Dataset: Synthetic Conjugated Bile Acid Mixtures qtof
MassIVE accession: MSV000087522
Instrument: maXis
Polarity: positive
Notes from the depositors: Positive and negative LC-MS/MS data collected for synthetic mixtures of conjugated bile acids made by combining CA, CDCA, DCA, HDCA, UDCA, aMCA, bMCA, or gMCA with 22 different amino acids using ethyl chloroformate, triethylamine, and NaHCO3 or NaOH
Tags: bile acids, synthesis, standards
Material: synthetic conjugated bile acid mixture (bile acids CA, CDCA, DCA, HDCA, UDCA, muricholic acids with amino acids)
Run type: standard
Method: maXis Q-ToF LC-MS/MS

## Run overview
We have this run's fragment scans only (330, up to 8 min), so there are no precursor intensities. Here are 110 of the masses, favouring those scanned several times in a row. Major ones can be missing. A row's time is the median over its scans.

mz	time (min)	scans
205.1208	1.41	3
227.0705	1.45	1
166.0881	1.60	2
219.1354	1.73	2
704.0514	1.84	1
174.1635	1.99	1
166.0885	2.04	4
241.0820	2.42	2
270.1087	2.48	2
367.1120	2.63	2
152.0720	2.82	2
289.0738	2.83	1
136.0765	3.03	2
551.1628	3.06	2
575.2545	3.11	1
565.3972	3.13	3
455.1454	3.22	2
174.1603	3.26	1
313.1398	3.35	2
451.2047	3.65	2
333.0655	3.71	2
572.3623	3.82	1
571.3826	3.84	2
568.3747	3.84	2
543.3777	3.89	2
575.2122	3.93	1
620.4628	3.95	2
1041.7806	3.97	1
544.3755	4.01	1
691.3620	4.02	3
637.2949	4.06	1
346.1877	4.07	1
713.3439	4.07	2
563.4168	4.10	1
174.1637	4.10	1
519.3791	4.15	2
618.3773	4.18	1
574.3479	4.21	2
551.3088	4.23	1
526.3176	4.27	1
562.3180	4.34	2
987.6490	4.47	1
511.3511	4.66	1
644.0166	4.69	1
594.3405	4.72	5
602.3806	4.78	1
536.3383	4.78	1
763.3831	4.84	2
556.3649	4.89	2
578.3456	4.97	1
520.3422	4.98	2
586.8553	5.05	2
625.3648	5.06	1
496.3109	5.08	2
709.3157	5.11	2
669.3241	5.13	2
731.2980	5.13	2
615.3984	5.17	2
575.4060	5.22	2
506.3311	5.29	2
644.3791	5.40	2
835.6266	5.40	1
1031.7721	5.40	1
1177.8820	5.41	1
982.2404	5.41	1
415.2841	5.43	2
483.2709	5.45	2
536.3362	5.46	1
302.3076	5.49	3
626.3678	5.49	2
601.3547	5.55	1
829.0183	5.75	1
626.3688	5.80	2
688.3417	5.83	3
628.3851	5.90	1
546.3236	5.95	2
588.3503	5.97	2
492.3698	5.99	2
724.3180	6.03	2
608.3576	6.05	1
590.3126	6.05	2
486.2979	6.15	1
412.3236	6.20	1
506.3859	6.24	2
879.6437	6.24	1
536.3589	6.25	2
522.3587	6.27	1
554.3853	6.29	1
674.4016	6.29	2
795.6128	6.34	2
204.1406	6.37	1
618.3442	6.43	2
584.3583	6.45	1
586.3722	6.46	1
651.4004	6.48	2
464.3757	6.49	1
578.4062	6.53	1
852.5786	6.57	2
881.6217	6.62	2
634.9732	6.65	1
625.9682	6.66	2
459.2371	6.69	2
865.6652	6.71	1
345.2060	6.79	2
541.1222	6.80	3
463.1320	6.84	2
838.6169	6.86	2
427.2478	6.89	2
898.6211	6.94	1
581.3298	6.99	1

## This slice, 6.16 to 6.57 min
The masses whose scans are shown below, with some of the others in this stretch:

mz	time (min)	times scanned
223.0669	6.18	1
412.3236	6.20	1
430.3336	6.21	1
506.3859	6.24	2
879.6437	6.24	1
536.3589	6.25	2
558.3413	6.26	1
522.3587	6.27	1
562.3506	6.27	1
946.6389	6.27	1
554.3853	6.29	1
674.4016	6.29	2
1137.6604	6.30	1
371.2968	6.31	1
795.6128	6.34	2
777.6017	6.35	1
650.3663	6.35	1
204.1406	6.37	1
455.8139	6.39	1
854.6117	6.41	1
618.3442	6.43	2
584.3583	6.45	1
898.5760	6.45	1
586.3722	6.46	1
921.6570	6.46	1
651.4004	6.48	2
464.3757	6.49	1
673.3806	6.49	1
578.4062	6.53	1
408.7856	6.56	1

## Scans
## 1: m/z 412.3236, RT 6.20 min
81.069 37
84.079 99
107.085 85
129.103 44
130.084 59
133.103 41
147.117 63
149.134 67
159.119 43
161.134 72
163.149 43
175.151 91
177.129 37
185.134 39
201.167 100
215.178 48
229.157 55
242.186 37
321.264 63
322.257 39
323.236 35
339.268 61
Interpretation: Tentative composition C27H42NO2+. Another ion of the same compound would help confirm this.
Annotated peaks:
81.069 = C6H9+
107.085 = C8H11+
133.103 = C10H13+
147.117 = C11H15+
149.134 = C11H17+
159.119 = C12H15+
161.134 = C12H17+
163.149 = C12H19+
175.151 = C13H19+
177.129 = C12H17O+
185.134 = C14H17+
201.167 = C15H21+
322.257 = C23H32N+ (C4H10O2 lost)
323.236 = C23H31O+ (C4H11NO lost)

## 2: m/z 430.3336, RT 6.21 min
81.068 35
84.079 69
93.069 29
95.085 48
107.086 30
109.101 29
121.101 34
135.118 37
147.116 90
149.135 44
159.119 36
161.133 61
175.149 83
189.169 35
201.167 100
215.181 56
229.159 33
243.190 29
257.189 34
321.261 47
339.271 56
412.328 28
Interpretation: Likely formula C27H43NO3 ([M+H]+, ion C27H44NO3+). Likely class: Steroids and steroid derivatives.
Candidates, with the chance of each:
0.08 C#CCNC(=O)CCC(C)C1CCC2C3C(O)CC4CC(O)CCC4(C)C3CCC12C as [M+H]+ (in silico)
0.05 C#CCNC(=O)CCC(C)C1CCC2C3CC(O)C4CC(O)CCC4(C)C3CCC12C as [M+H]+ (in silico)
0.03 CC(=O)CNC(=O)CCC(C)C1CCC2C3C(O)CC4CC(O)CCC4(C)C3CCC12C as [M+H-H2O]+
0.84 other
Annotated peaks:
93.069 = C7H9+
95.085 = C7H11+
107.086 = C8H11+
109.101 = C8H13+
121.101 = C9H13+
135.118 = C10H15+
147.116 = C11H15+
149.135 = C11H17+
159.119 = C12H15+
161.133 = C12H17+
175.149 = C13H19+
201.167 = C15H21+
215.181 = C16H23+
229.159 = C16H21O+
257.189 = C18H25O+
321.261 = C24H33+

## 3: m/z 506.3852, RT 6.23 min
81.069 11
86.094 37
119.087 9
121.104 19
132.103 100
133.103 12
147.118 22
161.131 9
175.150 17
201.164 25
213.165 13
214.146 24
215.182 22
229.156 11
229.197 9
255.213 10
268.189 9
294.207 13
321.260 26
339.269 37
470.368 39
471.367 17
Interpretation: Tentatively leucinodeoxycholic acid, CC(C)CC(NC(=O)CCC(C)C1CCC2C3CCC4CC(O)CCC4(C)C3CC(O)C12C)C(=O)O or a related isomer (C30H51NO5, [M+H]+). Likely class: Steroids and steroid derivatives.
Candidates for C30H51NO5 [M+H]+, with the chance of each:
0.29 leucinodeoxycholic acid, CC(C)CC(NC(=O)CCC(C)C1CCC2C3CCC4CC(O)CCC4(C)C3CC(O)C12C)C(=O)O
0.11 Ile-DCA, CCC(C)C(NC(=O)CCC(C)C1CCC2C3CCC4CC(O)CCC4(C)C3CC(O)C12C)C(=O)O
0.03 Leucine conjugated chenodeoxycholic acid, CC(C)CC(NC(=O)CCC(C)C1CCC2C3C(O)CC4CC(O)CCC4(C)C3CCC12C)C(=O)O
0.57 other
Annotated peaks:
81.069 = C6H9+
119.087 = C9H11+
132.103 = C6H14NO2+
147.118 = C11H15+
175.150 = C13H19+
201.164 = C15H21+
213.165 = C16H21+
214.146 = C11H20NO3+
215.182 = C16H23+
229.197 = C17H25+
255.213 = C19H27+
268.189 = C15H26NO3+
294.207 = C17H28NO3+
470.368 = C30H48NO3+ (2 H2O lost)

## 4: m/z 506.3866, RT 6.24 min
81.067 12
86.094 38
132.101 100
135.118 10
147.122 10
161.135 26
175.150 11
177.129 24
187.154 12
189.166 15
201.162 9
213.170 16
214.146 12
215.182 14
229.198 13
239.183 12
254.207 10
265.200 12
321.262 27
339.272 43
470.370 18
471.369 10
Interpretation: Tentatively leucinodeoxycholic acid, CC(C)CC(NC(=O)CCC(C)C1CCC2C3CCC4CC(O)CCC4(C)C3CC(O)C12C)C(=O)O or a related isomer (C30H51NO5, [M+H]+). Likely class: Steroids and steroid derivatives.
Candidates for C30H51NO5 [M+H]+, with the chance of each:
0.29 leucinodeoxycholic acid, CC(C)CC(NC(=O)CCC(C)C1CCC2C3CCC4CC(O)CCC4(C)C3CC(O)C12C)C(=O)O
0.11 Ile-DCA, CCC(C)C(NC(=O)CCC(C)C1CCC2C3CCC4CC(O)CCC4(C)C3CC(O)C12C)C(=O)O
0.03 Leucine conjugated chenodeoxycholic acid, CC(C)CC(NC(=O)CCC(C)C1CCC2C3C(O)CC4CC(O)CCC4(C)C3CCC12C)C(=O)O
0.57 other
Annotated peaks:
132.101 = C6H14NO2+
135.118 = C10H15+
175.150 = C13H19+
177.129 = C12H17O+
189.166 = C14H21+
214.146 = C11H20NO3+
215.182 = C16H23+
229.198 = C17H25+
239.183 = C18H23+
265.200 = C13H29O5+
321.262 = C17H37O5+
470.370 = C30H48NO3+ (2 H2O lost)

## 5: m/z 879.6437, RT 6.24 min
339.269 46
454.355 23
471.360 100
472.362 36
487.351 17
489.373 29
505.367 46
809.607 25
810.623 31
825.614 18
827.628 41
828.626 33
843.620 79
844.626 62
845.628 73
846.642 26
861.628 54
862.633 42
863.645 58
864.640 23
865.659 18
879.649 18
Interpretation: Neutral losses: 2 H2O to 843.620, 3 H2O to 825.614. No formula scored well. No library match.

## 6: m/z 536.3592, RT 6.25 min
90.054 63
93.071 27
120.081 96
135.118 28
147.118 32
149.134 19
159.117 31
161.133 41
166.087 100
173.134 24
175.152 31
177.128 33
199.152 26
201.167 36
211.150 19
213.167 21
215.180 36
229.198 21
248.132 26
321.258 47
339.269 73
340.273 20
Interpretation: Small ions: 149.134 C11H17+, 147.118 C11H15+, 135.118 C10H15+, 93.071 C7H9+, 90.054 C3H8NO2+. No formula scored well. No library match.

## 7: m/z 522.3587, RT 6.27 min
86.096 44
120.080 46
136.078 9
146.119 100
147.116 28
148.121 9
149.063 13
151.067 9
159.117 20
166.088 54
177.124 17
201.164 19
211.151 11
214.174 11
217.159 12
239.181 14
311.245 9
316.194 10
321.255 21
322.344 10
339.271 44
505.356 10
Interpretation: Likely formula C33H47NO4 ([M+H]+, ion C33H48NO4+). Likely class: Steroids and steroid derivatives.
Candidates, with the chance of each:
0.40 CC(CCC(=O)NC(Cc1ccccc1)C(=O)O)C1CCC2C3CC=C4CC(O)CCC4(C)C3CCC12C as [M+H]+
0.04 Phenylalanine conjugated chenodeoxycholic acid, CC(CCC(=O)NC(Cc1ccccc1)C(=O)O)C1CCC2C3C(O)CC4CC(O)CCC4(C)C3CCC12C as [M+H-H2O]+
0.56 other
Annotated peaks:
86.096 = C5H12N+
120.080 = C8H10N+
136.078 = C8H10NO+
146.119 = C7H16NO2+
159.117 = C12H15+
166.088 = C9H12NO2+
201.164 = C15H21+
211.151 = C16H19+
217.159 = C15H21O+
239.181 = C18H23+
316.194 = C19H26NO3+

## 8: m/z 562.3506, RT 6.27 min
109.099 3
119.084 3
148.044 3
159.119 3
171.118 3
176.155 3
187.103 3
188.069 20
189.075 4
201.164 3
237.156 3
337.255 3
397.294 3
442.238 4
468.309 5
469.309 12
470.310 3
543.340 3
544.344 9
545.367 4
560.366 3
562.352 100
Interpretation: Tentative composition C33H49NNaO5+. A better scan would help confirm this.
Annotated peaks:
159.119 = C12H15+
171.118 = C13H15+
188.069 = C9H11NNaO2+
544.344 = C33H47NNaO4+ (H2O lost)
562.352 = C33H49NNaO5+ precursor

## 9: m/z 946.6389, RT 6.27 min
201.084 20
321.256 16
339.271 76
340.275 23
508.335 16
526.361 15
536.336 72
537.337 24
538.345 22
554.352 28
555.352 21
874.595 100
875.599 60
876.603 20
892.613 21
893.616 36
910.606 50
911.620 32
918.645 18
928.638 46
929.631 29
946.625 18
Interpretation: Neutral losses: H2O to 928.638, CO to 918.645, 3 H2O to 892.613. No formula scored well. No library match.

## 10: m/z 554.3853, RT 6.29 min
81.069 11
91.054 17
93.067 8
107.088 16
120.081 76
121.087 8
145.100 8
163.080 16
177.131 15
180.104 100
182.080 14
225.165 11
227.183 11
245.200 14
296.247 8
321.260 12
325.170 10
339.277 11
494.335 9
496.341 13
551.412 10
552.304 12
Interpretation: No formula scored well. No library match. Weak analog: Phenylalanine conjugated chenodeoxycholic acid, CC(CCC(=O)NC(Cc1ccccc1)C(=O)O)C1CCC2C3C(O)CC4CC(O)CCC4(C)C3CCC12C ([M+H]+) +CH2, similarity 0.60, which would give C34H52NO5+.

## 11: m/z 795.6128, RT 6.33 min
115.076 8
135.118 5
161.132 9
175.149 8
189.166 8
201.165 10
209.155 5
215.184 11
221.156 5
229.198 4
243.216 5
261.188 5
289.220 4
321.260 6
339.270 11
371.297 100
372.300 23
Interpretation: Tentatively CC1CC2CC(O)CCC2(C)C2CC(O)C3(C)C(C(C)CCCC(=O)OC4CCC5(C)C(C4)CC(O)C4C5CCC5(C)C(C(C)CCC(=O)O)CCC45)CCC3C12 or a related isomer (C50H82O7, [M+H]+).
Annotated peaks:
115.076 = C6H11O2+
135.118 = C10H15+
161.132 = C12H17+
175.149 = C13H19+
189.166 = C14H21+
201.165 = C15H21+
209.155 = C13H21O2+
221.156 = C14H21O2+
229.198 = C17H25+
261.188 = C17H25O2+
289.220 = C19H29O2+
321.260 = C24H33+
371.297 = C25H39O2+

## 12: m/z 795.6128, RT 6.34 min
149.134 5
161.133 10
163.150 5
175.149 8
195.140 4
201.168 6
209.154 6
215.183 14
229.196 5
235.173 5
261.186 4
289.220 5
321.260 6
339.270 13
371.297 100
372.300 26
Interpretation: Tentatively CC1CC2CC(O)CCC2(C)C2CC(O)C3(C)C(C(C)CCCC(=O)OC4CCC5(C)C(C4)CC(O)C4C5CCC5(C)C(C(C)CCC(=O)O)CCC45)CCC3C12 or a related isomer (C50H82O7, [M+H]+).
Annotated peaks:
149.134 = C11H17+
161.133 = C12H17+
163.150 = C12H19+
175.149 = C13H19+
195.140 = C12H19O2+
209.154 = C13H21O2+
215.183 = C16H23+
229.196 = C17H25+
235.173 = C15H23O2+
261.186 = C17H25O2+
289.220 = C19H29O2+
321.260 = C24H33+
371.297 = C25H39O2+

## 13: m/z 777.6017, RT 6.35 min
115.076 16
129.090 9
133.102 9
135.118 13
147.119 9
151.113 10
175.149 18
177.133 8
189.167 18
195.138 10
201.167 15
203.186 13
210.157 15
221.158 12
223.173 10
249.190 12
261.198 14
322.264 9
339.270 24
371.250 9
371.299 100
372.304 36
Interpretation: Appears at about the same time as scan 11, and the two masses fit one molecule, C50H82O7, as [M+H]+ there and [M+H-H2O]+ here. That would make the ion C50H81O6+.
Annotated peaks:
115.076 = C6H11O2+
133.102 = C10H13+
135.118 = C10H15+
147.119 = C11H15+
151.113 = C10H15O+
175.149 = C13H19+
189.167 = C14H21+
195.138 = C12H19O2+
201.167 = C15H21+
223.173 = C14H23O2+
371.299 = C25H39O2+

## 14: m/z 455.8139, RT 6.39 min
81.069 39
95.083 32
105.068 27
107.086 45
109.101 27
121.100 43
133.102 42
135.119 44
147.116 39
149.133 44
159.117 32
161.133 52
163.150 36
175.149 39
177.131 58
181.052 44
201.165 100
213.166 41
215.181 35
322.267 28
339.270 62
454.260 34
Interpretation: Small ions: 163.150 C12H19+, 135.119 C10H15+. No formula scored well. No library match.

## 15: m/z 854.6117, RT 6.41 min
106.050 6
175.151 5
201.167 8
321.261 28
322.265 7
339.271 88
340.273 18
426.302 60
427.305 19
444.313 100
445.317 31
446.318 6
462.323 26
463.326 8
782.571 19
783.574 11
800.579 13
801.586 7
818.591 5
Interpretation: Neutral losses: 3 H2O to 800.579. Small ions: 106.050 C3H8NO3+. No formula scored well. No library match.

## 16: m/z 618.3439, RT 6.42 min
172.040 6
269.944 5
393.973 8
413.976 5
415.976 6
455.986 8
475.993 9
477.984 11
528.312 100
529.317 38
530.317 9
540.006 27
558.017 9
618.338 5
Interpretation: Tentative composition C26H48N7O10+. The call may need more than this one scan.
Annotated peaks:
172.040 = C10H6NO2+

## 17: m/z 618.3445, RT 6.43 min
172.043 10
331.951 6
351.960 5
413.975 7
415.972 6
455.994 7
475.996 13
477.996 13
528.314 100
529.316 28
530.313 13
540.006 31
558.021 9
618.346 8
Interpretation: Tentative composition C26H48N7O10+. The call may need more than this one scan.
Annotated peaks:
528.314 = C23H42N7O7+ (C3H6O3 lost)
618.346 = C26H48N7O10+ precursor

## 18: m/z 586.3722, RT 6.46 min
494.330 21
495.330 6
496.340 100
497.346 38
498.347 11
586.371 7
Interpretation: Tentative composition C32H53NNaO7+. Another ion of the same compound would help confirm this.

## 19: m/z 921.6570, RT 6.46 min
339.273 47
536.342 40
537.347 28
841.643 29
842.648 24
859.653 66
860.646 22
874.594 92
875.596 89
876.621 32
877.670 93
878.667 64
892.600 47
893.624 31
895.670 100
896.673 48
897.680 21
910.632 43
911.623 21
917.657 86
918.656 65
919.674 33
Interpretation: Neutral losses: C2H4 to 893.624, CO2 to 877.670. No formula scored well. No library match.

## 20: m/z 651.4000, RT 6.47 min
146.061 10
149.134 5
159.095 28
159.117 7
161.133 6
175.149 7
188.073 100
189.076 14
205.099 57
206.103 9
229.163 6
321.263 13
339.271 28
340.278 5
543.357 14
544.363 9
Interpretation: Small ions: 149.134 C11H17+. No formula scored well. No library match. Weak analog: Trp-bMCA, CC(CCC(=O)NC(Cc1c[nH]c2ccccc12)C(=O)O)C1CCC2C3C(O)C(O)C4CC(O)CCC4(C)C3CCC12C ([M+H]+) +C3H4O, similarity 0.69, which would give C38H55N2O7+.

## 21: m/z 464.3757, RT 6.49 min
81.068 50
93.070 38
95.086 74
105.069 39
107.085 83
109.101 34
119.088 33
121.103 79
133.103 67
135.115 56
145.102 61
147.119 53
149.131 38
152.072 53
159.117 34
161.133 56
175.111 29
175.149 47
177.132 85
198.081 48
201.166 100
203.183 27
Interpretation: Tentative composition C28H50NO4+.
Annotated peaks:
93.070 = C7H9+
95.086 = C7H11+
105.069 = C8H9+
107.085 = C8H11+
109.101 = C8H13+
119.088 = C9H11+
121.103 = C9H13+
133.103 = C10H13+
145.102 = C11H13+
147.119 = C11H15+
152.072 = C8H10NO2+
159.117 = C12H15+
161.133 = C12H17+
175.111 = C12H15O+
175.149 = C13H19+
201.166 = C15H21+

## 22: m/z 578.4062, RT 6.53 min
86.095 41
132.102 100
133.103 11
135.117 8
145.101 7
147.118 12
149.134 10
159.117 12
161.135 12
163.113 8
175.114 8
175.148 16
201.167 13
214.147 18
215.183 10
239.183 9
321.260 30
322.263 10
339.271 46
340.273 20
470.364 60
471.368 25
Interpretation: Small ions: 149.134 C11H17+, 147.118 C11H15+, 133.103 C10H13+. No formula scored well. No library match.

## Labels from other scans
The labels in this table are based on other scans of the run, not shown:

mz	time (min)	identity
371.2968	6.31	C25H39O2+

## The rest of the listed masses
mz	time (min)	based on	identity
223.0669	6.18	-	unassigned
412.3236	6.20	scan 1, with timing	probably [M+H-H2O]+ of the molecule that gives 430.3336 (C27H43NO3)
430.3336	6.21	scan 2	probably C27H43NO3 [M+H]+
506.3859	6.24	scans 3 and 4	tentatively leucinodeoxycholic acid or an isomer, C30H51NO5 [M+H]+
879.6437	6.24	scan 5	unassigned
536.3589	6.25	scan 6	unassigned
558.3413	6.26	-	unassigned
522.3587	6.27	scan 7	probably C33H47NO4 [M+H]+
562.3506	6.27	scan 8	tentatively C33H49NNaO5+
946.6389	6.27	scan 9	unassigned
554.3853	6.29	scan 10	unassigned
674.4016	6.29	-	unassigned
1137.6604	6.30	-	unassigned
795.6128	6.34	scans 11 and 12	tentatively CC1CC2CC(O)CCC2(C)C2CC(O)C3(C)C(C(C)CCCC(=O)OC4CCC5(C)C(C4)CC(O)C4C5CCC5(C)C(C(C)CCC(=O)O)CCC45)CCC3C12 or an isomer, C50H82O7 [M+H]+
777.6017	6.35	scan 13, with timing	probably [M+H-H2O]+ of the molecule that gives 795.6128 (C50H82O7)
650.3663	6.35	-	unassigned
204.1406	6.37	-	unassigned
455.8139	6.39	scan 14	unassigned
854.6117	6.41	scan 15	unassigned
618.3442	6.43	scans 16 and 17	tentatively C26H48N7O10+
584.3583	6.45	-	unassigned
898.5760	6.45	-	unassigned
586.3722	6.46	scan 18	tentatively C32H53NNaO7+
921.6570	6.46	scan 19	unassigned
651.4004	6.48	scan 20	unassigned
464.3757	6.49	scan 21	tentatively C28H50NO4+
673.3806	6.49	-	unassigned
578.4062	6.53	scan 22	unassigned
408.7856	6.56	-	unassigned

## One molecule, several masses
- At 6.21 min, 2 masses probably come from one molecule, C27H43NO3: 430.3336 [M+H]+ and 412.3236 [M+H-H2O]+.
- At 6.34 min, 2 masses probably come from one molecule, tentatively CC1CC2CC(O)CCC2(C)C2CC(O)C3(C)C(C(C)CCCC(=O)OC4CCC5(C)C(C4)CC(O)C4C5CCC5(C)C(C(C)CCC(=O)O)CCC45)CCC3C12 or an isomer (C50H82O7): 795.6128 [M+H]+ and 777.6017 [M+H-H2O]+.